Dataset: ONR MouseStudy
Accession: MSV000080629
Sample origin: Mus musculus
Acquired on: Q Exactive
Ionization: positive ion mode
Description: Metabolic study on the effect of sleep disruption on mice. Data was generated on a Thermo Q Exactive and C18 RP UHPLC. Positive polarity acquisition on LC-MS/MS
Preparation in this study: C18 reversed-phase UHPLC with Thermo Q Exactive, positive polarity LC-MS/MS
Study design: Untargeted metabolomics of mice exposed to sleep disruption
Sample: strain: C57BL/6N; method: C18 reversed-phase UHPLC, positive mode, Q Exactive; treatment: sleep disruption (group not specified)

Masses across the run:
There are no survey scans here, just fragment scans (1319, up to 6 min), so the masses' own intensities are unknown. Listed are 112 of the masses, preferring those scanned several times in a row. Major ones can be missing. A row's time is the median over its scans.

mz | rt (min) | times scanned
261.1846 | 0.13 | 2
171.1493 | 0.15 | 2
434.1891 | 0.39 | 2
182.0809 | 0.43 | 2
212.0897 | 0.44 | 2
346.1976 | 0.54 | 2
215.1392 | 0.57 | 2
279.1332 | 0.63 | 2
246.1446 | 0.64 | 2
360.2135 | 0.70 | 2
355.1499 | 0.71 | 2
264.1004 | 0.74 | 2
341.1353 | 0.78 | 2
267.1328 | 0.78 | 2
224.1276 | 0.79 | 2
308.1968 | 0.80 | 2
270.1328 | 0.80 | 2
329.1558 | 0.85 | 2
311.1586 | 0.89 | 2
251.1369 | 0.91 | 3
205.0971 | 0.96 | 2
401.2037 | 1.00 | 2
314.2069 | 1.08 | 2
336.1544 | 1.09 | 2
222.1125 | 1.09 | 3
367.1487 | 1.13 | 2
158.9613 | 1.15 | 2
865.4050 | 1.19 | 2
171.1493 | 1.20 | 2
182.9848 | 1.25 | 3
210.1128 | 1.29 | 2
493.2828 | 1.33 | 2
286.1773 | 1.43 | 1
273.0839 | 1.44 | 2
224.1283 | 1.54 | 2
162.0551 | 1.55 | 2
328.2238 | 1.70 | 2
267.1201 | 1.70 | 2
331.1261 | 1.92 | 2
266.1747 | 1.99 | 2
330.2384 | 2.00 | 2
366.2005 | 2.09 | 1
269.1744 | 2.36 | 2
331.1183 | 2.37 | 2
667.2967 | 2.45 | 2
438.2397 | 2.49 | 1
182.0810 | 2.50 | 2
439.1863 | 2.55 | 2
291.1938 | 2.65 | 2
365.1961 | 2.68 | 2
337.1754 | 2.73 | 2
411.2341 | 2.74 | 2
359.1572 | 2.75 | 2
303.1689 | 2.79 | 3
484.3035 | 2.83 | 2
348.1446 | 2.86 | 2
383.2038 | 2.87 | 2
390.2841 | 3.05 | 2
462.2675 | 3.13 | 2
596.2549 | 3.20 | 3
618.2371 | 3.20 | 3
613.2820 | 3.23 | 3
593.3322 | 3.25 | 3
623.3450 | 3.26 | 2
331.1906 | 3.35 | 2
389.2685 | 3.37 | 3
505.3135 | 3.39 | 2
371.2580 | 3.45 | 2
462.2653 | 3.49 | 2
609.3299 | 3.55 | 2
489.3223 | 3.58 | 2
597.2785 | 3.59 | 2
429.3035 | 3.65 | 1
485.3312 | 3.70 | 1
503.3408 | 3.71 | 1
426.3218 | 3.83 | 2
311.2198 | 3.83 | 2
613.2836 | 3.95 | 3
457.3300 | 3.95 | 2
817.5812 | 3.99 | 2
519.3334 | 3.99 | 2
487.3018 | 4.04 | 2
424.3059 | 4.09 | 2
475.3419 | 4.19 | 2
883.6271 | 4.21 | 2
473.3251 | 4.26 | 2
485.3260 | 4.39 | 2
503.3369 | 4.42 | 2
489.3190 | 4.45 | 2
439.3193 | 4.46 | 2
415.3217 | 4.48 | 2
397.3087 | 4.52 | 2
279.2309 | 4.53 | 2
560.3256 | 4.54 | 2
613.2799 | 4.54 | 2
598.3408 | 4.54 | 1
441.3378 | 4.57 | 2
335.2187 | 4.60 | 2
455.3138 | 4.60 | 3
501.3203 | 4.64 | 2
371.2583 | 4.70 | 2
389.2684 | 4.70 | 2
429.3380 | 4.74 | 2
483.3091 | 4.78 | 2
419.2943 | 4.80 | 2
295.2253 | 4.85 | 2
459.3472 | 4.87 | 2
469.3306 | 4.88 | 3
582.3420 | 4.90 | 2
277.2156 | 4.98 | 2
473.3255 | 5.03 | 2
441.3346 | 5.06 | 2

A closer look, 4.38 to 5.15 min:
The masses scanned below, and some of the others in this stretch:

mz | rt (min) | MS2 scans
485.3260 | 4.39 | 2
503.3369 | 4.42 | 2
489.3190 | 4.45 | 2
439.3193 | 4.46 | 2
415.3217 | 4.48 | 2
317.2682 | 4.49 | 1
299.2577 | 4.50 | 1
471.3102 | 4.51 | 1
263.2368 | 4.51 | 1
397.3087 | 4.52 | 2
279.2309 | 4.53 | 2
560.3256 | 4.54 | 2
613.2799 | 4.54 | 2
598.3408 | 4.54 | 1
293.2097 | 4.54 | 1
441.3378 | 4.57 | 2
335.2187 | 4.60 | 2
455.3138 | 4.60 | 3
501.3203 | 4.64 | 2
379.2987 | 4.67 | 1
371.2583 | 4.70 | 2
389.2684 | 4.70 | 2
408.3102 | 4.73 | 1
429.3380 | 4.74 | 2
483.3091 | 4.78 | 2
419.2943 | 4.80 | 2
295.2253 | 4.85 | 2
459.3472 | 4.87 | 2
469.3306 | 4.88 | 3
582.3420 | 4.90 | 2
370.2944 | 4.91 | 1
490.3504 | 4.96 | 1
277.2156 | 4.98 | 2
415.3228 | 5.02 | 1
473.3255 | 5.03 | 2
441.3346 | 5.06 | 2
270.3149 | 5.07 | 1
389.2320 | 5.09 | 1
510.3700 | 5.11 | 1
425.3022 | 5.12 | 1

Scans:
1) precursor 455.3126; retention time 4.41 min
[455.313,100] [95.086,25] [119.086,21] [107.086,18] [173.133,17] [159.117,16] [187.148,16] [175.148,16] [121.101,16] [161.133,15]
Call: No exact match. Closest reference: Asiatic Acid, CC1CCC2(C(=O)O)CCC3(C)C(=CCC4C5(C)CC(O)C(O)C(C)(CO)C5CCC43C)C2C1C ([M+H-H2O]+ 471.3469), shifted by -16.0313 (-CH4). That gives C29H43O4+. The link is tentative.
Assigned peaks:
95.086: C7H11+
107.086: C8H11+
119.086: C9H11+
159.117: C12H15+
161.133: C12H17+
173.133: C13H17+
175.148: C13H19+
187.148: C14H19+
455.313: C29H43O4+ (precursor)

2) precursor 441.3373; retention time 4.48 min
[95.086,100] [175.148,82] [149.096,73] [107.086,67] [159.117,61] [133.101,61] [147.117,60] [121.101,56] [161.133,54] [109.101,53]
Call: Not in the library, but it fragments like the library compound (CC(=CCCC(C)C1CCC2(C)C3=CCC4C(C)(C)C(=O)CCC4(C)C3CCC12C)C(=O)O) offset by -14.0157 = -CH2. Ion C29H45O3+, neutral C29H44O3. The formula is firmer than the structure.
Assigned peaks:
95.086: C7H11+
107.086: C8H11+
109.101: C8H13+
147.117: C11H15+
149.096: C10H13O+
159.117: C12H15+
161.133: C12H17+
175.148: C13H19+

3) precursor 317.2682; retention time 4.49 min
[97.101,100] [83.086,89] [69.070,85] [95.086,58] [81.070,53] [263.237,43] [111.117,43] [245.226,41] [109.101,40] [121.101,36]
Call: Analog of 8-hydroxy-8-(3-octyloxiran-2-yl)octanoic acid (CCCCCCCCC1OC1C(O)CCCCCCC(=O)O); mass difference +2.0157, +H2. Ion C18H37O4+, neutral C18H36O4. The scaffold is a hypothesis.
Assigned peaks:
81.070: C6H9+
83.086: C6H11+
95.086: C7H11+
97.101: C7H13+
109.101: C8H13+
111.117: C8H15+
245.226: C18H29+
263.237: C18H31O+ (loss of 3 H2O)

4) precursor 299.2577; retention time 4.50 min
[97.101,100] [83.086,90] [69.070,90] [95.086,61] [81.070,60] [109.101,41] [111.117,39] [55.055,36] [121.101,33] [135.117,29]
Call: Composition C18H35O3+; not identified further. Confidence 1.00.
Assigned peaks:
55.055: C4H7+
69.070: C5H9+
81.070: C6H9+
83.086: C6H11+
95.086: C7H11+
97.101: C7H13+
109.101: C8H13+
111.117: C8H15+
135.117: C10H15+

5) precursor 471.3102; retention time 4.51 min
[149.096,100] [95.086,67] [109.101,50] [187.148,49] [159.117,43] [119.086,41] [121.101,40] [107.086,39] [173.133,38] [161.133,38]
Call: Composition C29H43O5+; not identified further. Confidence 0.98.
Assigned peaks:
95.086: C7H11+
107.086: C8H11+
109.101: C8H13+
119.086: C9H11+
149.096: C10H13O+
159.117: C12H15+
161.133: C12H17+
173.133: C13H17+
187.148: C14H19+

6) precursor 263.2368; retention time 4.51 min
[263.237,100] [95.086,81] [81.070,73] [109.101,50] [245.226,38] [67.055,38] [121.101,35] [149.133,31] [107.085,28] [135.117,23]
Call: Composition C18H31O+; not identified further. Confidence 1.00. Class: Fatty Acyls.
Assigned peaks:
67.055: C5H7+
81.070: C6H9+
95.086: C7H11+
107.085: C8H11+
109.101: C8H13+
135.117: C10H15+
149.133: C11H17+
245.226: C18H29+ (loss of H2O)
263.237: C18H31O+ (precursor)

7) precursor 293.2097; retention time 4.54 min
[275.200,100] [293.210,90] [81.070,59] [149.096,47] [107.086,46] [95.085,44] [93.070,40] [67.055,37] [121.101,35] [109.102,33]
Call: Composition C18H29O3+; not identified further. Confidence 1.00. Class: Fatty Acyls.
Assigned peaks:
67.055: C5H7+
81.070: C6H9+
93.070: C7H9+
95.085: C7H11+
107.086: C8H11+
109.102: C8H13+
149.096: C10H13O+
275.200: C18H27O2+ (loss of H2O)
293.210: C18H29O3+ (precursor)

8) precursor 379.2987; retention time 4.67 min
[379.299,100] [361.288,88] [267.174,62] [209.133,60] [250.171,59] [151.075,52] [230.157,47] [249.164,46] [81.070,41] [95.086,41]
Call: Composition C27H39O+; not identified further. This ion alone may not settle the call. Confidence 0.90.
Assigned peaks:
81.070: C6H9+
95.086: C7H11+
209.133: C16H17+
249.164: C19H21+
250.171: C19H22+•
267.174: C19H23O+
361.288: C27H37+ (loss of H2O)
379.299: C27H39O+ (precursor)

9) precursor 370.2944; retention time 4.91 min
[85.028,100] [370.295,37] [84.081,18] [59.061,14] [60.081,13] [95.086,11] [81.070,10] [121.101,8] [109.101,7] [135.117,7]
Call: Lipid: CAR 14:1 (C21H39NO4, [M+H]+).
Assigned peaks:
60.081: C3H10N+
81.070: C6H9+
84.081: C5H10N+
85.028: C4H5O2+
95.086: C7H11+
109.101: C8H13+
135.117: C10H15+
370.295: C21H40NO4+ (precursor)

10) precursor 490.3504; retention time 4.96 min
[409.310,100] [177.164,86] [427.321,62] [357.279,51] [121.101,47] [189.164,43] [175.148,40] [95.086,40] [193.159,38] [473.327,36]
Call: Composition C27H49NNaO5+; not identified further. This ion alone may not settle the call. Confidence 0.93.
Assigned peaks:
95.086: C7H11+
175.148: C13H19+
177.164: C13H21+
189.164: C14H21+
193.159: C13H21O+
357.279: C24H37O2+
427.321: C26H44NaO3+ (loss of CH5NO2)

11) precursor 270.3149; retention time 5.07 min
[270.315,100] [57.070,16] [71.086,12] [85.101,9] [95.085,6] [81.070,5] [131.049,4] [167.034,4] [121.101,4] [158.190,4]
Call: Composition C18H40N+; not identified further. May be an in-source fragment. Confidence 1.00.
Assigned peaks:
57.070: C4H9+
71.086: C5H11+
85.101: C6H13+
158.190: C10H24N+
270.315: C18H40N+ (precursor)

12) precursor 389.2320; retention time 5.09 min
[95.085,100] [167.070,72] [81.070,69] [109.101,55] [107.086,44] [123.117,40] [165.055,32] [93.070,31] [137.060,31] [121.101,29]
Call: Composition C23H33O5+; not identified further. Confidence 0.91.
Assigned peaks:
81.070: C6H9+
93.070: C7H9+
95.085: C7H11+
107.086: C8H11+
109.101: C8H13+
123.117: C9H15+
137.060: C8H9O2+
165.055: C9H9O3+
167.070: C9H11O3+

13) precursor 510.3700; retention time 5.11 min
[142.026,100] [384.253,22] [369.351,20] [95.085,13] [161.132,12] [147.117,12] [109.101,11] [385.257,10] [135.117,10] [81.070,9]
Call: Level 3: C29H52NO4P | [M+H]+ | O(CCN)P(=O)(O)OC1CCC2(C)C(=CCC3C2CCC2(C)C(C(C)CCCC(C)C)CCC32)C1 or isomer.
Assigned peaks:
81.070: C6H9+
95.085: C7H11+
109.101: C8H13+
135.117: C10H15+
142.026: C2H9NO4P+
147.117: C11H15+
161.132: C12H17+
369.351: C27H45+

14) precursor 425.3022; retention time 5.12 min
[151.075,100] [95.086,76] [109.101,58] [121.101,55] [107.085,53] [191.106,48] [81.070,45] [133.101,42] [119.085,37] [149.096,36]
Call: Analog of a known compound (CC(=CCCC(C)C1CCC2(C)C3=CCC4C(C)(C)C(=O)CCC4(C)C3CCC12C)C(=O)O); mass difference -30.0470, -C2H6. So [M+H]+ of C28H40O3. The scaffold is a hypothesis.
Assigned peaks:
81.070: C6H9+
95.086: C7H11+
107.085: C8H11+
109.101: C8H13+
119.085: C9H11+
149.096: C10H13O+
191.106: C12H15O2+

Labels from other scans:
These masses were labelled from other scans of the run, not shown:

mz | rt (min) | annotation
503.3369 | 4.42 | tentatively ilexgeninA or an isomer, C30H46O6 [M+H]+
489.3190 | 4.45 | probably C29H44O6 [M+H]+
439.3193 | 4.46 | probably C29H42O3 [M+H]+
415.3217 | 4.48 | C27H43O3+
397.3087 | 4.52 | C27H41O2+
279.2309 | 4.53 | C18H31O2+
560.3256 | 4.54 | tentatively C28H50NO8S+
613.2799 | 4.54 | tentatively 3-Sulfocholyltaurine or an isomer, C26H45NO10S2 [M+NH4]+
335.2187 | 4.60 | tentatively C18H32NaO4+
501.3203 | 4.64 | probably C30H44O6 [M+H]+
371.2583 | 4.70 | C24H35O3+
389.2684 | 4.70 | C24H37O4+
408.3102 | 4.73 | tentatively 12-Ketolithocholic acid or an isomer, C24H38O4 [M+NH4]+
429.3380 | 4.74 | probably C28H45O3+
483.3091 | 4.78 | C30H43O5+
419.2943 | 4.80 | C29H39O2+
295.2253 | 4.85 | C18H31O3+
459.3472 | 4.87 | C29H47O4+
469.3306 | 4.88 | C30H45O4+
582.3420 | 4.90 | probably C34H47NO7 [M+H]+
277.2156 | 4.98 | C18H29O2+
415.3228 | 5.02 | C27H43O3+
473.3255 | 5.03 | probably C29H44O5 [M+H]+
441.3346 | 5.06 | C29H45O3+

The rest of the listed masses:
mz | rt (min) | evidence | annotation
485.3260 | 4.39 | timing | probably [M+H-H2O]+ of the molecule that gives 503.3369 (tentatively ilexgeninA or an isomer)
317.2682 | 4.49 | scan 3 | C18H37O4+
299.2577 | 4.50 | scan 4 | C18H35O3+
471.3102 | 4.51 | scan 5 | C29H43O5+
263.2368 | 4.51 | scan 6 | C18H31O+
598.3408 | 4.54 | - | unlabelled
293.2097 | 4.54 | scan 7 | C18H29O3+
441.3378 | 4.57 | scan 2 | C29H45O3+
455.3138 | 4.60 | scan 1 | C29H43O4+
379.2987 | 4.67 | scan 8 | probably C27H39O+
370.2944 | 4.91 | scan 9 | CAR 14:1, C21H39NO4 [M+H]+
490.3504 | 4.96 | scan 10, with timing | probably C27H49NNaO5+, though it may just be [M+NH4]+ of the molecule that gives 473.3255 (C29H44O5)
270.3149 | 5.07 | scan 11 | C18H40N+
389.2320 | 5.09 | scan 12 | C23H33O5+
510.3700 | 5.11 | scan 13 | tentatively CC(C)CCCC(C)C1CCC2C3CC=C4CC(OP(=O)(O)OCCN)CCC4(C)C3CCC12C or an isomer, C29H52NO4P [M+H]+
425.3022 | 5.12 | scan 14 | probably C28H40O3 [M+H]+

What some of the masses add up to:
- At 4.42 min, 2 masses probably come from one molecule, tentatively ilexgeninA or an isomer (C30H46O6): 503.3369 [M+H]+ and 485.3260 [M+H-H2O]+.